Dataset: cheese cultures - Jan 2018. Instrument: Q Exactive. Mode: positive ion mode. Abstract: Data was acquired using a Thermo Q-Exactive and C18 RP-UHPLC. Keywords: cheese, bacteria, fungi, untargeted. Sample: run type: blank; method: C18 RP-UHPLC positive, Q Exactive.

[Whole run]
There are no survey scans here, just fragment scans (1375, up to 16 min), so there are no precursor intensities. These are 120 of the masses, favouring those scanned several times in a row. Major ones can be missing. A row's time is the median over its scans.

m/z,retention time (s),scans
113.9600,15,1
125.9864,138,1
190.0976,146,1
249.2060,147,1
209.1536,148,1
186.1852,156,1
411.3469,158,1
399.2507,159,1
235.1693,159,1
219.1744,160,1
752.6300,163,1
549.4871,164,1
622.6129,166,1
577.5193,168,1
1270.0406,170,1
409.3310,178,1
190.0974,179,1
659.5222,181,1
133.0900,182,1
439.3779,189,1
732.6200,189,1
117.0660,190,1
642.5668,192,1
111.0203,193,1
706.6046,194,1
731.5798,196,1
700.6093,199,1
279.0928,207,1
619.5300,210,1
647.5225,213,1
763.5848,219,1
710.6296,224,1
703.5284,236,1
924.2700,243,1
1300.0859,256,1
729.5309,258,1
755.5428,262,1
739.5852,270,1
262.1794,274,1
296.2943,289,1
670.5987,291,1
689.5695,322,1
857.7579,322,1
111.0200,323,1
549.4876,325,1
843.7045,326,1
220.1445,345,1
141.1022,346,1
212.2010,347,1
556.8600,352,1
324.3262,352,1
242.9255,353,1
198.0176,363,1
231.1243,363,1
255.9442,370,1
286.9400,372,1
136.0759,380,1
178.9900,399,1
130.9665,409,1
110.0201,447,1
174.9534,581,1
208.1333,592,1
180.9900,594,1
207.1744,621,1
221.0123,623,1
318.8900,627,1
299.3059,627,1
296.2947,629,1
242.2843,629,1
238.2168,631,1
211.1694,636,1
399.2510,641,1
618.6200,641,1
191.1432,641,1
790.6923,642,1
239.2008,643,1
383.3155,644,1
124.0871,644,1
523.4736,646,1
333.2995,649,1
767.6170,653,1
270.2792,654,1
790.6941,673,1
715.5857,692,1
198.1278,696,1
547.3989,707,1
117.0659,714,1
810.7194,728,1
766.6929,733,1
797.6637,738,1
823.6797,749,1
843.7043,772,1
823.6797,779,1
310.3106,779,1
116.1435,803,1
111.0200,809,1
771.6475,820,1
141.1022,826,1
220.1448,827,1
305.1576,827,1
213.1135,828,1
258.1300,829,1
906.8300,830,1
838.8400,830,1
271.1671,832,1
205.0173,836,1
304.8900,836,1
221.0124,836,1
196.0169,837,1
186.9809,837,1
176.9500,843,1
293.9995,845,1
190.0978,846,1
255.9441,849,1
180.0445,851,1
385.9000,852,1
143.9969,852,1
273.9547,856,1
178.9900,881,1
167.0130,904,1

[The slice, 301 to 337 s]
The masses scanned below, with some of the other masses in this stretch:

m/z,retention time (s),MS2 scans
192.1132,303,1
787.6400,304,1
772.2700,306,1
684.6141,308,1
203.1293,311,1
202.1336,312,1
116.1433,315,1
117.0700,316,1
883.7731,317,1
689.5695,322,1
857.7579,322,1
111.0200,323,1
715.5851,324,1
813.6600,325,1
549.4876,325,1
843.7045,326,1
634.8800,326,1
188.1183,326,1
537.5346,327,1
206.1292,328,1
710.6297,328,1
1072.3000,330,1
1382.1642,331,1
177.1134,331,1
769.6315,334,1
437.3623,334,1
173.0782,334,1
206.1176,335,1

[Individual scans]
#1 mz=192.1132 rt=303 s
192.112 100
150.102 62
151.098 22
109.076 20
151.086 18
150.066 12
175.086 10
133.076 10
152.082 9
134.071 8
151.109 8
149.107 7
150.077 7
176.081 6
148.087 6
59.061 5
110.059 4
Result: The ion is C10H14N3O+. Estimated probability 0.98.
Peaks:
- m/z 192.112 C10H14N3O+ (precursor)
- m/z 176.081 C9H10N3O+ (CH4 lost)
- m/z 175.086 C10H11N2O+ (NH3 lost)
- m/z 152.082 C7H10N3O+ (C3H4 lost)
- m/z 151.086 C8H11N2O+ (C2H3N lost)
- m/z 150.102 C8H12N3+ (C2H2O lost)
- m/z 150.066 C7H8N3O+ (C3H6 lost)
- m/z 149.107 C9H13N2+ (HNCO lost)
- m/z 148.087 C8H10N3+ (C2H4O lost)
- m/z 134.071 C7H8N3+ (C3H6O lost)
- m/z 133.076 C8H9N2+ (C2H5NO lost)
- m/z 110.059 C6H8NO+ (C4H6N2 lost)
- m/z 109.076 C6H9N2+ (C4H5NO lost)
- m/z 59.061 C2H7N2+

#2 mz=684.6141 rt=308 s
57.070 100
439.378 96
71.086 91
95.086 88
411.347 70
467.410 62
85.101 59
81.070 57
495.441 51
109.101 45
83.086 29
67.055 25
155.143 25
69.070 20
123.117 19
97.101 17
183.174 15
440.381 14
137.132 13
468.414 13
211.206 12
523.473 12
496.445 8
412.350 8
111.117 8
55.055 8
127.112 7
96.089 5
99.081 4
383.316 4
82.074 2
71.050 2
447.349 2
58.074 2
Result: Level 3: TG 38:0 | C41H78O6 | [M+NH4]+.
Peaks:
- m/z 523.473 C33H63O4+
- m/z 495.441 C31H59O4+
- m/z 467.410 C29H55O4+
- m/z 439.378 C27H51O4+
- m/z 411.347 C25H47O4+
- m/z 383.316 C23H43O4+
- m/z 211.206 C14H27O+
- m/z 183.174 C12H23O+
- m/z 155.143 C10H19O+
- m/z 137.132 C10H17+
- m/z 127.112 C8H15O+
- m/z 123.117 C9H15+
- m/z 111.117 C8H15+
- m/z 109.101 C8H13+
- m/z 99.081 C6H11O+
- m/z 97.101 C7H13+
- m/z 95.086 C7H11+
- m/z 85.101 C6H13+
- m/z 83.086 C6H11+
- m/z 81.070 C6H9+
- m/z 71.086 C5H11+
- m/z 69.070 C5H9+
- m/z 67.055 C5H7+
- m/z 57.070 C4H9+
- m/z 55.055 C4H7+

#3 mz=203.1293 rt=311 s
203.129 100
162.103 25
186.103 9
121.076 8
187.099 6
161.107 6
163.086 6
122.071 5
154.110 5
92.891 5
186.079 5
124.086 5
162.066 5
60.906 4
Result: The ion is C11H15N4+. Estimated probability 1.00.
Peaks:
- m/z 203.129 C11H15N4+ (precursor)
- m/z 187.099 C10H11N4+ (CH4 lost)
- m/z 186.103 C11H12N3+ (NH3 lost)
- m/z 162.103 C9H12N3+ (C2H3N lost)
- m/z 161.107 C10H13N2+ (CH2N2 lost)
- m/z 122.071 C6H8N3+ (C5H7N lost)
- m/z 121.076 C7H9N2+ (C4H6N2 lost)

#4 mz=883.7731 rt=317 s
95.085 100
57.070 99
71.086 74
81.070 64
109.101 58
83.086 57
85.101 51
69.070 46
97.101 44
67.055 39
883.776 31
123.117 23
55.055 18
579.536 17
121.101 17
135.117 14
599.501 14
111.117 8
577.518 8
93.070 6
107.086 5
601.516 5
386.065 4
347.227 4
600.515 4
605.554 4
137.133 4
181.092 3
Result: Ion C55H104NaO6+, likely [M+Na]+ of C55H104O6; structure open. Estimated probability 0.84.
Peaks:
- m/z 883.776 C55H104NaO6+ (precursor)
- m/z 605.554 C39H73O4+
- m/z 599.501 C37H68NaO4+
- m/z 135.117 C10H15+
- m/z 123.117 C9H15+
- m/z 121.101 C9H13+
- m/z 111.117 C8H15+
- m/z 109.101 C8H13+
- m/z 107.086 C8H11+
- m/z 97.101 C7H13+
- m/z 95.085 C7H11+
- m/z 93.070 C7H9+
- m/z 85.101 C6H13+
- m/z 83.086 C6H11+
- m/z 81.070 C6H9+
- m/z 71.086 C5H11+
- m/z 69.070 C5H9+
- m/z 67.055 C5H7+
- m/z 57.070 C4H9+
- m/z 55.055 C4H7+

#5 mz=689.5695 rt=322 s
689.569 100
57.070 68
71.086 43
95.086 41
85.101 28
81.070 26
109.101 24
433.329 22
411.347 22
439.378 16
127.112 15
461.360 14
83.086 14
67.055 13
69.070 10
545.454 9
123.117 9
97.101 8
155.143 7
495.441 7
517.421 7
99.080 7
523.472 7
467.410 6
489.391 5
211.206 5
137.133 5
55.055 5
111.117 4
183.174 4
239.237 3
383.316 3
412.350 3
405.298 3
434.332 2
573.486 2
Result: Tentative composition C41H78NaO6+.
Peaks:
- m/z 689.569 C41H78NaO6+ (precursor)
- m/z 545.454 C33H62NaO4+
- m/z 517.421 C31H58NaO4+
- m/z 489.391 C29H54NaO4+
- m/z 461.360 C27H50NaO4+
- m/z 433.329 C25H46NaO4+
- m/z 405.298 C23H42NaO4+
- m/z 383.316 C23H43O4+
- m/z 239.237 C16H31O+
- m/z 211.206 C14H27O+
- m/z 183.174 C12H23O+
- m/z 155.143 C10H19O+
- m/z 137.133 C10H17+
- m/z 127.112 C8H15O+
- m/z 123.117 C9H15+
- m/z 111.117 C8H15+
- m/z 109.101 C8H13+
- m/z 99.080 C6H11O+
- m/z 97.101 C7H13+
- m/z 95.086 C7H11+
- m/z 85.101 C6H13+
- m/z 83.086 C6H11+
- m/z 81.070 C6H9+
- m/z 71.086 C5H11+
- m/z 69.070 C5H9+
- m/z 67.055 C5H7+
- m/z 57.070 C4H9+
- m/z 55.055 C4H7+

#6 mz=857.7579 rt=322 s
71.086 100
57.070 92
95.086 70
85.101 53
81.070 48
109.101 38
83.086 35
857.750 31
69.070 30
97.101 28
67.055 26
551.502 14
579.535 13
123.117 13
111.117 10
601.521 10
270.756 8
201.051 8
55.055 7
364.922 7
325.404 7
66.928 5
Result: Ion C53H102NaO6+, likely [M+Na]+ of C53H102O6; structure open. Estimated probability 0.78.
Peaks:
- m/z 857.750 C53H102NaO6+ (precursor)
- m/z 123.117 C9H15+
- m/z 111.117 C8H15+
- m/z 109.101 C8H13+
- m/z 97.101 C7H13+
- m/z 95.086 C7H11+
- m/z 85.101 C6H13+
- m/z 83.086 C6H11+
- m/z 81.070 C6H9+
- m/z 71.086 C5H11+
- m/z 69.070 C5H9+
- m/z 67.055 C5H7+
- m/z 57.070 C4H9+
- m/z 55.055 C4H7+

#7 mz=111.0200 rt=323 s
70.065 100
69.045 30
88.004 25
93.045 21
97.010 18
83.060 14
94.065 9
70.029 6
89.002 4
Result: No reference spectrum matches. Formula: undetermined.

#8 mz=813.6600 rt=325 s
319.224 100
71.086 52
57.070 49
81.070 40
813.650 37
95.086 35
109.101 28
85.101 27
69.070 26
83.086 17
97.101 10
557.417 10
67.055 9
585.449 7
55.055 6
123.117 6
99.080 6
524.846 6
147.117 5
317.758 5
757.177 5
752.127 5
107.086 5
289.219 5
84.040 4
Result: Tentative composition C49H90NaO7+.
Peaks:
- m/z 813.650 C49H90NaO7+ (precursor)
- m/z 585.449 C35H62NaO5+
- m/z 557.417 C33H58NaO5+
- m/z 319.224 C18H32NaO3+
- m/z 147.117 C11H15+
- m/z 123.117 C9H15+
- m/z 109.101 C8H13+
- m/z 107.086 C8H11+
- m/z 99.080 C6H11O+
- m/z 97.101 C7H13+
- m/z 95.086 C7H11+
- m/z 85.101 C6H13+
- m/z 83.086 C6H11+
- m/z 81.070 C6H9+
- m/z 71.086 C5H11+
- m/z 69.070 C5H9+
- m/z 67.055 C5H7+
- m/z 57.070 C4H9+
- m/z 55.055 C4H7+

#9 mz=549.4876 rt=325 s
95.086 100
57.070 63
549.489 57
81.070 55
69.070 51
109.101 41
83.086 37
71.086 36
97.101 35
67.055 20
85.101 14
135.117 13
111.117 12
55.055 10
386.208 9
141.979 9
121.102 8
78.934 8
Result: Ion C35H65O4+, likely [M+H-H2O]+ of C35H66O5; structure open. Estimated probability 0.95.
Peaks:
- m/z 549.489 C35H65O4+ (precursor)
- m/z 135.117 C10H15+
- m/z 121.102 C9H13+
- m/z 111.117 C8H15+
- m/z 109.101 C8H13+
- m/z 97.101 C7H13+
- m/z 95.086 C7H11+
- m/z 85.101 C6H13+
- m/z 83.086 C6H11+
- m/z 81.070 C6H9+
- m/z 71.086 C5H11+
- m/z 69.070 C5H9+
- m/z 67.055 C5H7+
- m/z 57.070 C4H9+
- m/z 55.055 C4H7+

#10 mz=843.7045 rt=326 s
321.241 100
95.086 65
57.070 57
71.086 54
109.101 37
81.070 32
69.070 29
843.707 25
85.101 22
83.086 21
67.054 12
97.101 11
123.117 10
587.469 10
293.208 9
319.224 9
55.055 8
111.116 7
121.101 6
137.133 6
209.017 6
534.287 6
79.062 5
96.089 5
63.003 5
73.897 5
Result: Tentative composition C51H96NaO7+.
Peaks:
- m/z 843.707 C51H96NaO7+ (precursor)
- m/z 321.241 C18H34NaO3+
- m/z 319.224 C18H32NaO3+
- m/z 293.208 C16H30NaO3+
- m/z 137.133 C10H17+
- m/z 123.117 C9H15+
- m/z 121.101 C9H13+
- m/z 111.116 C8H15+
- m/z 109.101 C8H13+
- m/z 97.101 C7H13+
- m/z 95.086 C7H11+
- m/z 85.101 C6H13+
- m/z 83.086 C6H11+
- m/z 81.070 C6H9+
- m/z 71.086 C5H11+
- m/z 69.070 C5H9+
- m/z 67.054 C5H7+
- m/z 57.070 C4H9+
- m/z 55.055 C4H7+

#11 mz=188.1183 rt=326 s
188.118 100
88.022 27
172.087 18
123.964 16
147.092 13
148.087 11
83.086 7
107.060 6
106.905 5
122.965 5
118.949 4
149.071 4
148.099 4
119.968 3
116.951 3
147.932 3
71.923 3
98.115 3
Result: Tentative composition C11H14N3+. The call may need more than this one scan.

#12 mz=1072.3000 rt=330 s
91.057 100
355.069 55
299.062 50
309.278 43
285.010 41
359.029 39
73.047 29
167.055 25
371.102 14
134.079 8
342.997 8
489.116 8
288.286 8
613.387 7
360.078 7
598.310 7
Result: Reads as siloxane background ion. Estimated probability 0.95.

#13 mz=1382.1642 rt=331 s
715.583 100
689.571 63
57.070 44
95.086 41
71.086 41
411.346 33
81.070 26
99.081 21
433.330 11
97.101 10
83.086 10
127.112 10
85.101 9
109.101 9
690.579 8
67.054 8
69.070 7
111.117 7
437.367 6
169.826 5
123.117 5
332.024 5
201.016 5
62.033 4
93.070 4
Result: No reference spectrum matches. Formula: undetermined. Small ions: 127.112 C8H15O+, 123.117 C9H15+, 111.117 C8H15+, 109.101 C8H13+, 97.101 C7H13+, 95.086 C7H11+, 85.101 C6H13+, 83.086 C6H11+, 81.070 C6H9+, 71.086 C5H11+, 69.070 C5H9+, 67.054 C5H7+, 57.070 C4H9+.

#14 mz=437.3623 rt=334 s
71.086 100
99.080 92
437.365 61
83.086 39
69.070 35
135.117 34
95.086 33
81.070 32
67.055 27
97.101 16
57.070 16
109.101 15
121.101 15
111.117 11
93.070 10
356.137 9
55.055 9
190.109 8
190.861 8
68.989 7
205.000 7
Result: Ion C27H49O4+, likely [M+H-H2O]+ of C27H50O5; structure open. Estimated probability 0.95.
Peaks:
- m/z 437.365 C27H49O4+ (precursor)
- m/z 135.117 C10H15+
- m/z 121.101 C9H13+
- m/z 111.117 C8H15+
- m/z 109.101 C8H13+
- m/z 99.080 C6H11O+
- m/z 97.101 C7H13+
- m/z 95.086 C7H11+
- m/z 93.070 C7H9+
- m/z 83.086 C6H11+
- m/z 81.070 C6H9+
- m/z 71.086 C5H11+
- m/z 69.070 C5H9+
- m/z 67.055 C5H7+
- m/z 57.070 C4H9+
- m/z 55.055 C4H7+

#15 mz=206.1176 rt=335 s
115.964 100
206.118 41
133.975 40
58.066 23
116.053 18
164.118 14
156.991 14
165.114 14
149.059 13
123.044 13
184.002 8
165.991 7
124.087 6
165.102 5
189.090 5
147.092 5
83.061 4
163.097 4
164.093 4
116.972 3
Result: Tentative composition C12H16NO2+. The call may need more than this one scan. Much of the strong signal is not assigned to this ion.

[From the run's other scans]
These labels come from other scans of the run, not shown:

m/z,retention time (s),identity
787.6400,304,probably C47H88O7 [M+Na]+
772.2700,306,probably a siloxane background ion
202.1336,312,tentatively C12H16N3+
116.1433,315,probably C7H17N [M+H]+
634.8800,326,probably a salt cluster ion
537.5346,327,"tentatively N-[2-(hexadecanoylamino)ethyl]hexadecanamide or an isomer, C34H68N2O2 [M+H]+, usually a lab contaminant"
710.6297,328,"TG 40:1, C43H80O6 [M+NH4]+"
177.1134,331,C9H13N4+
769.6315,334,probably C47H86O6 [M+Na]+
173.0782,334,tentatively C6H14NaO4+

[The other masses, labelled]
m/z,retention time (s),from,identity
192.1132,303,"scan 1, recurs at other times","C10H14N3O+ (perhaps background, or a peak's tail)"
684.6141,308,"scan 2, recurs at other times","TG 38:0, C41H78O6 [M+NH4]+ (perhaps background, or a peak's tail)"
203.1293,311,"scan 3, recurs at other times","C11H15N4+ (perhaps background, or a peak's tail)"
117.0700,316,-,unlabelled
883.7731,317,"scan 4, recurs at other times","probably C55H104O6 [M+Na]+ (perhaps background, or a peak's tail)"
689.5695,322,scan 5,tentatively C41H78NaO6+
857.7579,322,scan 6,probably C53H102O6 [M+Na]+
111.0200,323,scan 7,unlabelled
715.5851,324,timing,probably [M+Na]+ of the molecule that gives 710.6297 (TG 40:1)
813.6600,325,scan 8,tentatively C49H90NaO7+
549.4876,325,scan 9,probably C35H66O5 [M+H-H2O]+
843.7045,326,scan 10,tentatively C51H96NaO7+
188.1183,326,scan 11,tentatively C11H14N3+
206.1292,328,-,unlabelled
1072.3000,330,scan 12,probably a siloxane background ion
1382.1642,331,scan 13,unlabelled
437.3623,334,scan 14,probably C27H50O5 [M+H-H2O]+
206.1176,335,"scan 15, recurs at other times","tentatively C12H16NO2+ (the spectrum may be mixed) (perhaps background, or a peak's tail)"

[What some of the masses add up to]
- At 328 s, 2 masses probably come from one molecule, TG 40:1 (C43H80O6): 710.6297 [M+NH4]+ and 715.5851 [M+Na]+.